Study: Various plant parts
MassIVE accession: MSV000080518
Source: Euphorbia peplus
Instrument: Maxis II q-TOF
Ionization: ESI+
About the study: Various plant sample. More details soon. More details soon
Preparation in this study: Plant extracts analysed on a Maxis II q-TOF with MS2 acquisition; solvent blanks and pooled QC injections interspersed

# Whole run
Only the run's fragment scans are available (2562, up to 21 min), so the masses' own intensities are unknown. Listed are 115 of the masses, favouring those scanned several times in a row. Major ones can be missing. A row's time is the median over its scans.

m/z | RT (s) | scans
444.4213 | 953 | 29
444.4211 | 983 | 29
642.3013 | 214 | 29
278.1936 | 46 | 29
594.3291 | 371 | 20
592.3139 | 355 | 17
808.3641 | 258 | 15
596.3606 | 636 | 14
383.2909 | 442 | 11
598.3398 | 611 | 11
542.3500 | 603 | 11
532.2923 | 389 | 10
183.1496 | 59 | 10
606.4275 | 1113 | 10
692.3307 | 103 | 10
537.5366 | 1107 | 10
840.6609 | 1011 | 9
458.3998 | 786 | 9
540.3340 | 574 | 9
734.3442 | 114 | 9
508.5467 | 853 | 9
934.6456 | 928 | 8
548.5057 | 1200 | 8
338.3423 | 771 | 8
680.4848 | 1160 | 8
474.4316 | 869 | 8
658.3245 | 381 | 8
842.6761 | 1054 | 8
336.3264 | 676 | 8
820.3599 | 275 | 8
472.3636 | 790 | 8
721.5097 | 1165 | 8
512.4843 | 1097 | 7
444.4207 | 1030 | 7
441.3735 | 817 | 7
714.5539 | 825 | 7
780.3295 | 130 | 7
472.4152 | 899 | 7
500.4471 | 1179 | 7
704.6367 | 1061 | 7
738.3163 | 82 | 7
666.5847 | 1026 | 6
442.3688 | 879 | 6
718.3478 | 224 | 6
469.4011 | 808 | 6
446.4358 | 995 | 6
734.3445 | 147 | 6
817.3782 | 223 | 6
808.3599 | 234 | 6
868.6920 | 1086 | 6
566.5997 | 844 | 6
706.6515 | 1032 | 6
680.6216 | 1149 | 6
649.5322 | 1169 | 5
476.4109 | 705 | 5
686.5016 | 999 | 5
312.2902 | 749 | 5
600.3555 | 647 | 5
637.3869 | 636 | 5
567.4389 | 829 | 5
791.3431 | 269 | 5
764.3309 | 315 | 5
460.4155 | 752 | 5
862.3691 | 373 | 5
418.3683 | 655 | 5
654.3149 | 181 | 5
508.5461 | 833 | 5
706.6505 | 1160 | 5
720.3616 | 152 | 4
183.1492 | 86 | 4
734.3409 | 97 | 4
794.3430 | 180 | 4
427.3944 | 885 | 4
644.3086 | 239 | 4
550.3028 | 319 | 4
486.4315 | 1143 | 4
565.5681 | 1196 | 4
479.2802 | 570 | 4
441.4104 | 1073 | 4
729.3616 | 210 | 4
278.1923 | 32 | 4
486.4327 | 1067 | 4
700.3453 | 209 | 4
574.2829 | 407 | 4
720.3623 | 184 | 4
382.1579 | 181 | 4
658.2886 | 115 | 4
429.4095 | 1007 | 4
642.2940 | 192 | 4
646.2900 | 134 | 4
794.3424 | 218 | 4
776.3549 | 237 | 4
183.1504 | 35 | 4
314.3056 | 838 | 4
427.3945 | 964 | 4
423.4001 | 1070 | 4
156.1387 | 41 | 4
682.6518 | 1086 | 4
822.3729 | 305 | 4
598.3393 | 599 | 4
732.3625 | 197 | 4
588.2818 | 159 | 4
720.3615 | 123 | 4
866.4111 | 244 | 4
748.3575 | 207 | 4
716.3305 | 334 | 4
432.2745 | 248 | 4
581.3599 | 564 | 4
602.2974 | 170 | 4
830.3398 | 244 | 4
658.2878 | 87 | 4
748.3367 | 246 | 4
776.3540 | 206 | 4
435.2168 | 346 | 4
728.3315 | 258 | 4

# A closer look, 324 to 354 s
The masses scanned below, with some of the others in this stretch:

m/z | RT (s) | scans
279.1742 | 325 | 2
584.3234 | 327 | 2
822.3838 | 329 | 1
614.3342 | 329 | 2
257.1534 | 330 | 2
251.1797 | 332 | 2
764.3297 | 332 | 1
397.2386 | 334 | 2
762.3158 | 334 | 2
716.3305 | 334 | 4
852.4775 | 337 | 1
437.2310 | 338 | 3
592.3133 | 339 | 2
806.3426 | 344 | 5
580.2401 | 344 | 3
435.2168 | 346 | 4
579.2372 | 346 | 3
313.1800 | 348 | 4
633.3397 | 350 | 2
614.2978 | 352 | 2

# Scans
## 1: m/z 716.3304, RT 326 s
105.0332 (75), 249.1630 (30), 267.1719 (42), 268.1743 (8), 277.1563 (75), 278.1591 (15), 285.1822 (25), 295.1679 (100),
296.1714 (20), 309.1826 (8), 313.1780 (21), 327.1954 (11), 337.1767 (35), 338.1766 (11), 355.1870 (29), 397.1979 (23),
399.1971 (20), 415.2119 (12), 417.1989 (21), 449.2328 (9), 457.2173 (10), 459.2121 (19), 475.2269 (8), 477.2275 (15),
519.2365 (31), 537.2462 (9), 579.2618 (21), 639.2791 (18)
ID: The ion is C37H50NO13+.
Fragment ions: 105.0332: C7H5O+ | 249.1630: C19H21+ | 267.1719: C19H23O+ | 277.1563: C20H21O+ | 285.1822: C19H25O2+ | 295.1679: C20H23O2+ | 309.1826: C21H25O2+ | 313.1780: C20H25O3+ | 327.1954: C21H27O3+ | 337.1767: C22H25O3+ | 355.1870: C22H27O4+ | 397.1979: C24H29O5+ | 457.2173: C26H33O7+ | 459.2121: C29H31O5+ | 475.2269: C26H35O8+ | 579.2618: C33H39O9+ loss of C4H11NO4 | 639.2791: C35H43O11+ loss of C2H7NO2

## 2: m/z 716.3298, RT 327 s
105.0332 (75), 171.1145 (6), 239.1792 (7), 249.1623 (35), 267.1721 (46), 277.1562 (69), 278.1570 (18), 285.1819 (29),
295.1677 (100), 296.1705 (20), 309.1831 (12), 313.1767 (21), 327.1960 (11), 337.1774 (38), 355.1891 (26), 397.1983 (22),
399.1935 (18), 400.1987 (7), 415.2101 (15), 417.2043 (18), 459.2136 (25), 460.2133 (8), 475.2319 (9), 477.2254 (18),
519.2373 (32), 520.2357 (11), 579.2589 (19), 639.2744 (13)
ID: Likely formula C37H46O13 ([M+NH4]+, ion C37H50NO13+).
Fragment ions: 105.0332: C7H5O+ | 171.1145: C13H15+ | 239.1792: C18H23+ | 249.1623: C19H21+ | 267.1721: C19H23O+ | 277.1562: C20H21O+ | 285.1819: C19H25O2+ | 295.1677: C20H23O2+ | 309.1831: C21H25O2+ | 313.1767: C20H25O3+ | 327.1960: C21H27O3+ | 337.1774: C22H25O3+ | 355.1891: C22H27O4+ | 397.1983: C24H29O5+ | 399.1935: C27H27O3+ | 415.2101: C24H31O6+ | 417.2043: C27H29O4+ | 459.2136: C29H31O5+ | 477.2254: C29H33O6+ | 579.2589: C33H39O9+ loss of C4H11NO4 | 639.2744: C35H43O11+ loss of C2H7NO2

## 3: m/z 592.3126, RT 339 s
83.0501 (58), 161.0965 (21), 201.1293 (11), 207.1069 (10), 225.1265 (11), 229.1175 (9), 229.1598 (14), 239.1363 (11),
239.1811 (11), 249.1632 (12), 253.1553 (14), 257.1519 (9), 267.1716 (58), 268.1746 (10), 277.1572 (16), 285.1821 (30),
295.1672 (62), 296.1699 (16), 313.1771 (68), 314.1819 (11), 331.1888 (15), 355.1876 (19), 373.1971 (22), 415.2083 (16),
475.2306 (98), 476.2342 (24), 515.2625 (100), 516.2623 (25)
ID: The ion is C31H46NO10+.
Fragment ions: 83.0501: C5H7O+ | 161.0965: C11H13O+ | 225.1265: C16H17O+ | 229.1598: C16H21O+ | 239.1811: C18H23+ | 249.1632: C19H21+ | 253.1553: C18H21O+ | 257.1519: C17H21O2+ | 267.1716: C19H23O+ | 277.1572: C20H21O+ | 285.1821: C19H25O2+ | 295.1672: C20H23O2+ | 313.1771: C20H25O3+ | 331.1888: C20H27O4+ | 355.1876: C22H27O4+ | 373.1971: C22H29O5+ | 415.2083: C24H31O6+ loss of C7H15NO4 | 475.2306: C26H35O8+ loss of C5H11NO2 | 515.2625: C29H39O8+ loss of C2H7NO2 | 516.2623: C28H38NO8+ loss of C3H8O2

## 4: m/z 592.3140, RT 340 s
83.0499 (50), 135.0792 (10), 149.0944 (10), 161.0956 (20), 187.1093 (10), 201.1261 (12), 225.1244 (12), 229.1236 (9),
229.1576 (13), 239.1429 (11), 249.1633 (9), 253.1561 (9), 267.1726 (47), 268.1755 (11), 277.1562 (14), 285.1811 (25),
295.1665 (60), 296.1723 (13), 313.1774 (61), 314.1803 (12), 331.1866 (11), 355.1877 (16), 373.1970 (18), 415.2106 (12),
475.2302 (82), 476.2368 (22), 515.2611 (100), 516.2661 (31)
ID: The ion is C31H46NO10+.
Fragment ions: 83.0499: C5H7O+ | 135.0792: C9H11O+ | 149.0944: C10H13O+ | 161.0956: C11H13O+ | 187.1093: C13H15O+ | 201.1261: C14H17O+ | 225.1244: C16H17O+ | 229.1236: C15H17O2+ | 229.1576: C16H21O+ | 239.1429: C17H19O+ | 249.1633: C19H21+ | 253.1561: C18H21O+ | 267.1726: C19H23O+ | 277.1562: C20H21O+ | 285.1811: C19H25O2+ | 295.1665: C20H23O2+ | 313.1774: C20H25O3+ | 331.1866: C20H27O4+ | 355.1877: C22H27O4+ | 373.1970: C22H29O5+ | 415.2106: C24H31O6+ loss of C7H15NO4 | 475.2302: C26H35O8+ loss of C5H11NO2 | 476.2368: C29H34NO5+ | 515.2611: C29H39O8+ loss of C2H7NO2

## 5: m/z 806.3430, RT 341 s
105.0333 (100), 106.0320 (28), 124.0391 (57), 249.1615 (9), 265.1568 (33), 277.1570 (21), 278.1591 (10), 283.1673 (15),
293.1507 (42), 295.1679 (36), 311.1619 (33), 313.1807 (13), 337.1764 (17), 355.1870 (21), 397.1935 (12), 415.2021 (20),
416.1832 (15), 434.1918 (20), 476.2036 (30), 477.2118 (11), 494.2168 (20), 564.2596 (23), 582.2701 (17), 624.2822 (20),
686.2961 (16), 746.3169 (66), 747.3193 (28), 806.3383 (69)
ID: Likely formula C43H51NO14 ([M+H]+, ion C43H52NO14+).
Fragment ions: 105.0333: C7H5O+ | 124.0391: C6H6NO2+ | 249.1615: C19H21+ | 265.1568: C19H21O+ | 277.1570: C20H21O+ | 283.1673: C19H23O2+ | 293.1507: C20H21O2+ | 295.1679: C20H23O2+ | 311.1619: C20H23O3+ | 313.1807: C20H25O3+ | 337.1764: C22H25O3+ | 355.1870: C22H27O4+ | 397.1935: C31H25+ | 415.2021: C31H27O+ | 416.1832: C26H26NO4+ | 476.2036: C28H30NO6+ | 624.2822: C34H42NO10+ loss of C9H10O4 | 686.2961: C39H44NO10+ loss of C4H8O4 | 746.3169: C41H48NO12+ loss of C2H4O2 | 806.3383: C43H52NO14+ (precursor)

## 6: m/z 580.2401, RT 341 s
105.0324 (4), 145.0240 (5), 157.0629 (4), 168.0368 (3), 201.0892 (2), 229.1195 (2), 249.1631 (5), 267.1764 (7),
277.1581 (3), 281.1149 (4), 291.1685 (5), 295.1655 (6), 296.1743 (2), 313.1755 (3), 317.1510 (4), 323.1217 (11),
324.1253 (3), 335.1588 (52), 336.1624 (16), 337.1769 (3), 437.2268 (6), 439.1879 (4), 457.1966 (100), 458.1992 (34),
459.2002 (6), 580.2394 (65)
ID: Likely formula C34H36O7 ([M+Na]+, ion C34H36NaO7+). The selected precursor is its M+1 isotope peak.

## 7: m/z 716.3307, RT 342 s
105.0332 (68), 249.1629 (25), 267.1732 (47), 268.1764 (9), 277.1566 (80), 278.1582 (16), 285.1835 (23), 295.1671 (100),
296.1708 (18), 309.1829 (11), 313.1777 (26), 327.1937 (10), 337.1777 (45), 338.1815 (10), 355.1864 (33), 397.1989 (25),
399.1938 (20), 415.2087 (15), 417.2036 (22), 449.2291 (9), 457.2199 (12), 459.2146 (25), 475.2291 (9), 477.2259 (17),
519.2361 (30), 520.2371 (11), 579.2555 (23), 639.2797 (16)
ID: Likely formula C37H46O13 ([M+NH4]+, ion C37H50NO13+).
Fragment ions: 105.0332: C7H5O+ | 249.1629: C19H21+ | 267.1732: C19H23O+ | 277.1566: C20H21O+ | 285.1835: C19H25O2+ | 295.1671: C20H23O2+ | 309.1829: C21H25O2+ | 313.1777: C20H25O3+ | 327.1937: C21H27O3+ | 337.1777: C22H25O3+ | 355.1864: C22H27O4+ | 397.1989: C24H29O5+ | 399.1938: C27H27O3+ | 415.2087: C24H31O6+ | 417.2036: C27H29O4+ | 449.2291: C28H33O5+ | 457.2199: C26H33O7+ | 459.2146: C29H31O5+ | 475.2291: C26H35O8+ | 579.2555: C33H39O9+ loss of C4H11NO4 | 639.2797: C35H43O11+ loss of C2H7NO2

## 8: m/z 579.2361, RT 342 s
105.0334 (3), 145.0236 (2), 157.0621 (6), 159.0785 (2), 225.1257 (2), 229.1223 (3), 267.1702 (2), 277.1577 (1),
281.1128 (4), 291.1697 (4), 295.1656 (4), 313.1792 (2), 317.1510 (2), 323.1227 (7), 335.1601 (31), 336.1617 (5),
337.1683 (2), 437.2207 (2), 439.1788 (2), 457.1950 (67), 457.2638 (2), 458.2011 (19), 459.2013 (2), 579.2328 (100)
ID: Likely formula C34H36O7 ([M+Na]+, ion C34H36NaO7+).
Fragment ions: 105.0334: C7H5O+ | 157.0621: C9H10NaO+ | 229.1223: C15H17O2+ | 281.1128: C16H18NaO3+ | 291.1697: C19H24NaO+ | 323.1227: C18H20NaO4+ | 579.2328: C34H36NaO7+ (precursor)
Candidates for C34H36O7 [M+Na]+, with the chance of each: Scabronine C, CC(C)C1=C2C3CC(OC(=O)c4ccccc4)C(COC(=O)c4ccccc4)=CC(=O)C3(C)CCC2(C(=O)O)CC1 (14%) | Ingenol 3,20-dibenzoate, CC1=CC23C(=O)C(C=C(COC(=O)c4ccccc4)C(O)C2(O)C1OC(=O)c1ccccc1)C1C(CC3C)C1(C)C (10%) | none of these (76%)

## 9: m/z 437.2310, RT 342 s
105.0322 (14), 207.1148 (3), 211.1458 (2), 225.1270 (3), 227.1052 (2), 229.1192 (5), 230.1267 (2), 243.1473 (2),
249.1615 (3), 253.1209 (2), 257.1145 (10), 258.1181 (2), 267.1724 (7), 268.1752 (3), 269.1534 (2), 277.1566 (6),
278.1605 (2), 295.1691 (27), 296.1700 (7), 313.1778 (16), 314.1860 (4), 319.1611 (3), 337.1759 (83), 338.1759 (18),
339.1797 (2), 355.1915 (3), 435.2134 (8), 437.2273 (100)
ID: Likely formula C25H34O5 ([M+Na]+, ion C25H34NaO5+). This ion alone may not settle the call.
Fragment ions: 225.1270: C16H17O+ | 355.1915: C22H27O4+ loss of C3H7NaO | 437.2273: C25H34NaO5+ (precursor)

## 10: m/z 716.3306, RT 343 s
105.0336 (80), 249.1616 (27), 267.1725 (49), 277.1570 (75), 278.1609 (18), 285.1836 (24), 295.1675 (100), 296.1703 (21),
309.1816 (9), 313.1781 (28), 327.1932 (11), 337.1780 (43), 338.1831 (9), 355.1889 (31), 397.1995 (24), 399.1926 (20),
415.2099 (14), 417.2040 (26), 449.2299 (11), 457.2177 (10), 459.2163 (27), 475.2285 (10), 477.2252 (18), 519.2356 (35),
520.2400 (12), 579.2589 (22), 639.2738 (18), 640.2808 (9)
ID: Likely formula C37H46O13 ([M+NH4]+, ion C37H50NO13+).
Fragment ions: 105.0336: C7H5O+ | 249.1616: C19H21+ | 267.1725: C19H23O+ | 277.1570: C20H21O+ | 285.1836: C19H25O2+ | 295.1675: C20H23O2+ | 309.1816: C21H25O2+ | 313.1781: C20H25O3+ | 327.1932: C21H27O3+ | 337.1780: C22H25O3+ | 355.1889: C22H27O4+ | 397.1995: C24H29O5+ | 399.1926: C27H27O3+ | 415.2099: C24H31O6+ | 417.2040: C27H29O4+ | 449.2299: C28H33O5+ | 457.2177: C26H33O7+ | 475.2285: C26H35O8+ | 477.2252: C29H33O6+ | 519.2356: C31H35O7+ loss of C6H15NO6 | 579.2589: C33H39O9+ loss of C4H11NO4 | 639.2738: C35H43O11+ loss of C2H7NO2 | 640.2808: C34H42NO11+ loss of C3H8O2

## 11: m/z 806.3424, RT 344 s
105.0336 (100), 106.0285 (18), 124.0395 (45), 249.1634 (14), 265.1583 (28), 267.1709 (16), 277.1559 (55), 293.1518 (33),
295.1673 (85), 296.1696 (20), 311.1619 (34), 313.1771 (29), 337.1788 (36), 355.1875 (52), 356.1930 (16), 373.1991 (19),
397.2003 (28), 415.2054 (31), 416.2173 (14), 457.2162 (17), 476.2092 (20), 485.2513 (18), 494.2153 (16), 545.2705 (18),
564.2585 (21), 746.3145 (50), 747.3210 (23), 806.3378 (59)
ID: Likely formula C43H51NO14 ([M+H]+, ion C43H52NO14+).
Fragment ions: 105.0336: C7H5O+ | 106.0285: C6H4NO+ | 124.0395: C6H6NO2+ | 249.1634: C19H21+ | 265.1583: C19H21O+ | 267.1709: C19H23O+ | 277.1559: C20H21O+ | 293.1518: C20H21O2+ | 295.1673: C20H23O2+ | 311.1619: C20H23O3+ | 313.1771: C20H25O3+ | 337.1788: C22H25O3+ | 355.1875: C22H27O4+ | 373.1991: C22H29O5+ | 397.2003: C24H29O5+ | 494.2153: C28H32NO7+ | 746.3145: C41H48NO12+ loss of C2H4O2 | 806.3378: C43H52NO14+ (precursor)

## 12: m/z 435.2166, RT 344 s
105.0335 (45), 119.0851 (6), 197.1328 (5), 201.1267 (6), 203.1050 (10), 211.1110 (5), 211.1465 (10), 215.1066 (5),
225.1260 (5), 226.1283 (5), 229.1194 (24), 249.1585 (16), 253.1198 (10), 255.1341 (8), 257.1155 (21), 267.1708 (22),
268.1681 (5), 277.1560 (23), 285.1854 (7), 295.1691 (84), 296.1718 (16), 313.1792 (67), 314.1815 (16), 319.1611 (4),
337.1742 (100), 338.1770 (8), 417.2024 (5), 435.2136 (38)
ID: The ion is C27H31O5+.
Fragment ions: 105.0335: C7H5O+ | 119.0851: C9H11+ | 197.1328: C15H17+ | 201.1267: C14H17O+ | 203.1050: C13H15O2+ | 211.1110: C15H15O+ | 211.1465: C16H19+ | 215.1066: C14H15O2+ | 225.1260: C16H17O+ | 229.1194: C15H17O2+ | 253.1198: C17H17O2+ loss of C10H14O3 | 257.1155: C16H17O3+ loss of C11H14O2 | 267.1708: C19H23O+ loss of C8H8O4 | 277.1560: C20H21O+ loss of C7H10O4 | 285.1854: C19H25O2+ loss of C8H6O3 | 295.1691: C20H23O2+ loss of C7H8O3 | 313.1792: C20H25O3+ loss of C7H6O2 | 417.2024: C27H29O4+ loss of H2O | 435.2136: C27H31O5+ (precursor)

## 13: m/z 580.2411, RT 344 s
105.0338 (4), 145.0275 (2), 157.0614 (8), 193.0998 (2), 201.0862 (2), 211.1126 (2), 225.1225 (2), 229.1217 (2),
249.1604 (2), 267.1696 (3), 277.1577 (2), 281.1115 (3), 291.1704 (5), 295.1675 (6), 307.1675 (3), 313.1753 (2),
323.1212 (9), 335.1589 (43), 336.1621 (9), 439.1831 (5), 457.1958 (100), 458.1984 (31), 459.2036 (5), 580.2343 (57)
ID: Likely formula C34H36O7 ([M+Na]+, ion C34H36NaO7+). The selected precursor is its M+1 isotope peak.

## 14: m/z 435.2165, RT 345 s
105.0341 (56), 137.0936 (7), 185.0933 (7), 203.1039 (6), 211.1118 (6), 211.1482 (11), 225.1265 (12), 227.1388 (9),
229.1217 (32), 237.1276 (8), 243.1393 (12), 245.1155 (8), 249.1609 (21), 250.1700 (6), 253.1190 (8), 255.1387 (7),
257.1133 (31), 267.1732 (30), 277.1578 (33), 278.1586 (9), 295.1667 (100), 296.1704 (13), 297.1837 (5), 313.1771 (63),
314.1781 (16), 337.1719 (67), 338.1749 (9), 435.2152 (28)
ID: The ion is C27H31O5+.
Fragment ions: 105.0341: C7H5O+ | 203.1039: C13H15O2+ | 211.1118: C15H15O+ | 211.1482: C16H19+ | 225.1265: C16H17O+ | 229.1217: C15H17O2+ | 237.1276: C17H17O+ loss of C10H14O4 | 243.1393: C16H19O2+ loss of C11H12O3 | 245.1155: C15H17O3+ loss of C12H14O2 | 249.1609: C19H21+ loss of C8H10O5 | 253.1190: C17H17O2+ loss of C10H14O3 | 255.1387: C17H19O2+ loss of C10H12O3 | 267.1732: C19H23O+ loss of C8H8O4 | 277.1578: C20H21O+ loss of C7H10O4 | 295.1667: C20H23O2+ loss of C7H8O3 | 297.1837: C20H25O2+ loss of C7H6O3 | 313.1771: C20H25O3+ loss of C7H6O2 | 435.2152: C27H31O5+ (precursor)

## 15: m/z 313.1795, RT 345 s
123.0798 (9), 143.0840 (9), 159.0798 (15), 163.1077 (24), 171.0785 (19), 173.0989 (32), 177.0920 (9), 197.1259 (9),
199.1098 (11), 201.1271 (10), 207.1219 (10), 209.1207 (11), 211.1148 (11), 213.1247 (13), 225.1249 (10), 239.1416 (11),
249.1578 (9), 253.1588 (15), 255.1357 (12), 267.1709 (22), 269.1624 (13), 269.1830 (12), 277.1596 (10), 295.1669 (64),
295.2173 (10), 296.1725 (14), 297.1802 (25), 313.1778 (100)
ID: The ion is C20H25O3+. Possibly formed in the source.
Fragment ions: 123.0798: C8H11O+ loss of C12H14O2 | 143.0840: C11H11+ loss of C9H14O3 | 159.0798: C11H11O+ loss of C9H14O2 | 171.0785: C12H11O+ loss of C8H14O2 | 177.0920: C11H13O2+ loss of C9H12O | 199.1098: C14H15O+ loss of C6H10O2 | 201.1271: C14H17O+ loss of C6H8O2 | 213.1247: C15H17O+ loss of C5H8O2 | 225.1249: C16H17O+ loss of C4H8O2 | 239.1416: C17H19O+ loss of C3H6O2 | 253.1588: C18H21O+ loss of C2H4O2 | 255.1357: C17H19O2+ loss of C3H6O | 267.1709: C19H23O+ loss of CH2O2 | 277.1596: C20H21O+ loss of 2 H2O | 295.1669: C20H23O2+ loss of H2O | 313.1778: C20H25O3+ (precursor)

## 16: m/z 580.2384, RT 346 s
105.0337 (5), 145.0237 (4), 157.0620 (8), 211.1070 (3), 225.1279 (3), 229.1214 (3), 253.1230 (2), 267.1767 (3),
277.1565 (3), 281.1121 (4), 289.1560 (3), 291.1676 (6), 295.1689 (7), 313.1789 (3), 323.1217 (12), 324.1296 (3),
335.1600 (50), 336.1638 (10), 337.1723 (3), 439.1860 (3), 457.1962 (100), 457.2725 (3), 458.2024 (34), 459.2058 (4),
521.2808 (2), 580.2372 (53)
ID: Likely formula C34H36O7 ([M+Na]+, ion C34H36NaO7+). The selected precursor is its M+1 isotope peak.

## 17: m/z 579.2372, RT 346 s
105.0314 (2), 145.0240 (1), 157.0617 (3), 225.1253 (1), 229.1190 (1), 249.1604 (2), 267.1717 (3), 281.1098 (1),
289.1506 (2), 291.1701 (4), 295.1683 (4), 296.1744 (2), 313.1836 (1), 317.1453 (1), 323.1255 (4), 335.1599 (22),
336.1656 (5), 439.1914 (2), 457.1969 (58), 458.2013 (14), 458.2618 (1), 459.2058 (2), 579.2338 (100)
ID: Likely formula C34H36O7 ([M+Na]+, ion C34H36NaO7+).
Fragment ions: 157.0617: C9H10NaO+ | 579.2338: C34H36NaO7+ (precursor)
Candidates for C34H36O7 [M+Na]+, with the chance of each: Scabronine C, CC(C)C1=C2C3CC(OC(=O)c4ccccc4)C(COC(=O)c4ccccc4)=CC(=O)C3(C)CCC2(C(=O)O)CC1 (14%) | Ingenol 3,20-dibenzoate, CC1=CC23C(=O)C(C=C(COC(=O)c4ccccc4)C(O)C2(O)C1OC(=O)c1ccccc1)C1C(CC3C)C1(C)C (10%) | none of these (76%)

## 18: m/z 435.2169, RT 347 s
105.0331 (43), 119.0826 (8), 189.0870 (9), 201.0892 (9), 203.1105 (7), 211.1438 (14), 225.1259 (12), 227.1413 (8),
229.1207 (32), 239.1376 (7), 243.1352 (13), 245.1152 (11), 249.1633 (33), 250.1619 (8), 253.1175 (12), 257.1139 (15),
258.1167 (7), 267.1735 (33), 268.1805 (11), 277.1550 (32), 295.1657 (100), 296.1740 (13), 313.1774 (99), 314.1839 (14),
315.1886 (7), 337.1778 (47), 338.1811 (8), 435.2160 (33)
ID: The ion is C27H31O5+.
Fragment ions: 105.0331: C7H5O+ | 201.0892: C13H13O2+ | 225.1259: C16H17O+ | 227.1413: C16H19O+ | 229.1207: C15H17O2+ | 243.1352: C16H19O2+ loss of C11H12O3 | 245.1152: C15H17O3+ loss of C12H14O2 | 249.1633: C19H21+ loss of C8H10O5 | 257.1139: C16H17O3+ loss of C11H14O2 | 267.1735: C19H23O+ loss of C8H8O4 | 277.1550: C20H21O+ loss of C7H10O4 | 295.1657: C20H23O2+ loss of C7H8O3 | 313.1774: C20H25O3+ loss of C7H6O2 | 337.1778: C22H25O3+ loss of C5H6O2 | 435.2160: C27H31O5+ (precursor)

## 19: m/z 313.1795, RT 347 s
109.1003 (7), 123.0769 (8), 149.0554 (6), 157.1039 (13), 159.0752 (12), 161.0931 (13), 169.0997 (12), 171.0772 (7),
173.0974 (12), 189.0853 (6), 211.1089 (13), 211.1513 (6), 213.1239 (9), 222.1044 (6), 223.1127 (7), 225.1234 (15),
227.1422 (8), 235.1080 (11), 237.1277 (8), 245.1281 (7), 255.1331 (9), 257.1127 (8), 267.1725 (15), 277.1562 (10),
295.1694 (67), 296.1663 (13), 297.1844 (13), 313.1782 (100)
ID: The ion is C20H25O3+. Possibly formed in the source.
Fragment ions: 109.1003: C8H13+ | 169.0997: C13H13+ loss of C7H12O3 | 173.0974: C12H13O+ loss of C8H12O2 | 211.1089: C15H15O+ loss of C5H10O2 | 223.1127: C16H15O+ loss of C4H10O2 | 227.1422: C16H19O+ loss of C4H6O2 | 237.1277: C17H17O+ loss of C3H8O2 | 267.1725: C19H23O+ loss of CH2O2 | 277.1562: C20H21O+ loss of 2 H2O | 295.1694: C20H23O2+ loss of H2O | 313.1782: C20H25O3+ (precursor)

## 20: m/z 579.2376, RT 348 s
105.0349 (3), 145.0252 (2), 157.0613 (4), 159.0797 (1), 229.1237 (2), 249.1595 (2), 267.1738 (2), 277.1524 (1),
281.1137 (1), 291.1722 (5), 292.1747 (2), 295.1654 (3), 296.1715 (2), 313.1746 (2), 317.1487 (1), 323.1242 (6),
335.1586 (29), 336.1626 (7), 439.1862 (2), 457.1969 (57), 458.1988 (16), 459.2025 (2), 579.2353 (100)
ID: Likely formula C34H36O7 ([M+Na]+, ion C34H36NaO7+). Class: Prenol lipids.
Fragment ions: 105.0349: C7H5O+ | 157.0613: C9H10NaO+ | 335.1586: C20H24NaO3+ | 579.2353: C34H36NaO7+ (precursor)
Candidates for C34H36O7 [M+Na]+, with the chance of each: Scabronine C, CC(C)C1=C2C3CC(OC(=O)c4ccccc4)C(COC(=O)c4ccccc4)=CC(=O)C3(C)CCC2(C(=O)O)CC1 (14%) | Ingenol 3,20-dibenzoate, CC1=CC23C(=O)C(C=C(COC(=O)c4ccccc4)C(O)C2(O)C1OC(=O)c1ccccc1)C1C(CC3C)C1(C)C (10%) | none of these (76%)

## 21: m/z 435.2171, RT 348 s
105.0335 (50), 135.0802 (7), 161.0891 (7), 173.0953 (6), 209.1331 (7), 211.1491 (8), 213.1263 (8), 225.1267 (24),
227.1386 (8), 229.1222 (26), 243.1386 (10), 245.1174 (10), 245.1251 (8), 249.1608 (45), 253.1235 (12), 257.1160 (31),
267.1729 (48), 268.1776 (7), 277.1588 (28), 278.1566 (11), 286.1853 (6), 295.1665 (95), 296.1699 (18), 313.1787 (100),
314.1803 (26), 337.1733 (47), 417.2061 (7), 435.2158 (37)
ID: The ion is C27H31O5+.
Fragment ions: 105.0335: C7H5O+ | 135.0802: C9H11O+ | 173.0953: C12H13O+ | 209.1331: C16H17+ | 211.1491: C16H19+ | 213.1263: C15H17O+ | 225.1267: C16H17O+ | 229.1222: C15H17O2+ | 243.1386: C16H19O2+ loss of C11H12O3 | 245.1174: C15H17O3+ loss of C12H14O2 | 249.1608: C19H21+ loss of C8H10O5 | 253.1235: C17H17O2+ loss of C10H14O3 | 257.1160: C16H17O3+ loss of C11H14O2 | 267.1729: C19H23O+ loss of C8H8O4 | 277.1588: C20H21O+ loss of C7H10O4 | 295.1665: C20H23O2+ loss of C7H8O3 | 313.1787: C20H25O3+ loss of C7H6O2 | 417.2061: C27H29O4+ loss of H2O | 435.2158: C27H31O5+ (precursor)

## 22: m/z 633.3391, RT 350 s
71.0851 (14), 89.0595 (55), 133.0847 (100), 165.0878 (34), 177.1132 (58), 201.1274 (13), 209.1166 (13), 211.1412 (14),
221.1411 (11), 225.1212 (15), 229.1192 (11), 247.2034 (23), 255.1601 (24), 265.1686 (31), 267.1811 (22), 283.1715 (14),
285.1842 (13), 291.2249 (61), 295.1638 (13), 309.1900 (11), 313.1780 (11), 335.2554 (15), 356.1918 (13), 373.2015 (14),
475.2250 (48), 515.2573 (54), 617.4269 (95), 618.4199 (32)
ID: The ion is C33H49N2O10+. This ion alone may not settle the call.
Fragment ions: 71.0851: C5H11+ | 89.0595: C4H9O2+ | 133.0847: C6H13O3+ | 165.0878: C5H13N2O4+ | 177.1132: C8H17O4+ | 201.1274: C14H17O+ | 209.1166: C12H17O3+ | 211.1412: C11H19N2O2+ | 225.1212: C11H17N2O3+ | 255.1601: C14H23O4+ | 265.1686: C18H21N2+ | 267.1811: C12H27O6+ | 285.1842: C19H25O2+ | 291.2249: C14H31N2O4+ | 295.1638: C15H23N2O4+ | 309.1900: C14H29O7+ | 356.1918: C14H30NO9+ | 475.2250: C21H35N2O10+ loss of C12H14

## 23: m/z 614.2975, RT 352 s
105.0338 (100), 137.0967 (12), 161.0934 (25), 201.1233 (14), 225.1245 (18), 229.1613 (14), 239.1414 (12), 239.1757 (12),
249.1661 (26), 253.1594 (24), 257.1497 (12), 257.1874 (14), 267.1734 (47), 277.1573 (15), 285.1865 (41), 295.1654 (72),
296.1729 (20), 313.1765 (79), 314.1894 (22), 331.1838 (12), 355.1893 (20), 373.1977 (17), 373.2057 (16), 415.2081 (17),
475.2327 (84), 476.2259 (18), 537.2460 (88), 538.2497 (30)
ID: The ion is C33H44NO10+.
Fragment ions: 105.0338: C7H5O+ | 137.0967: C9H13O+ | 225.1245: C16H17O+ | 239.1414: C17H19O+ | 249.1661: C12H25O5+ | 253.1594: C18H21O+ | 257.1874: C18H25O+ | 267.1734: C19H23O+ | 277.1573: C20H21O+ | 285.1865: C19H25O2+ | 295.1654: C20H23O2+ | 296.1729: C12H26NO7+ | 313.1765: C20H25O3+ | 314.1894: C23H24N+ | 355.1893: C22H27O4+ | 373.1977: C22H29O5+ | 373.2057: C15H33O10+ | 415.2081: C24H31O6+ loss of C9H13NO4 | 475.2327: C26H35O8+ loss of C7H9NO2 | 476.2259: C25H34NO8+ loss of C8H10O2 | 537.2460: C31H37O8+ loss of C2H7NO2

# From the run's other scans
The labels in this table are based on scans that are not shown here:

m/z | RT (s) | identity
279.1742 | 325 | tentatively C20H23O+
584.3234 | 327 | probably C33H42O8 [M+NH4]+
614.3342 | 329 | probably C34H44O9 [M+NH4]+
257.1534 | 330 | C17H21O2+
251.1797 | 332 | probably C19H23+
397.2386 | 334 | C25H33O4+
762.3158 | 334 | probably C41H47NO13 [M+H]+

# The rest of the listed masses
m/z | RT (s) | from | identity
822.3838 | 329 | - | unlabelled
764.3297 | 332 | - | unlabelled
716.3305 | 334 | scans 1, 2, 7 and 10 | probably C37H46O13 [M+NH4]+
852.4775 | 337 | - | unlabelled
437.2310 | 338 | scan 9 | probably C25H34O5 [M+Na]+
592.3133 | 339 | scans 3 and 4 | C31H46NO10+
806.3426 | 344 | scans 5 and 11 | probably C43H51NO14 [M+H]+
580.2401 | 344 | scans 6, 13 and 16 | perhaps an isotope peak of C34H36NaO7+
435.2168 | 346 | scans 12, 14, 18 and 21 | C27H31O5+
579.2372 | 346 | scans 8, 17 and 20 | probably C34H36O7 [M+Na]+
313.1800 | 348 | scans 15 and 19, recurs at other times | C20H25O3+ (perhaps background, or a peak's tail)
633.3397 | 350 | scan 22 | probably C33H49N2O10+
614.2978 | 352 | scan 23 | C33H44NO10+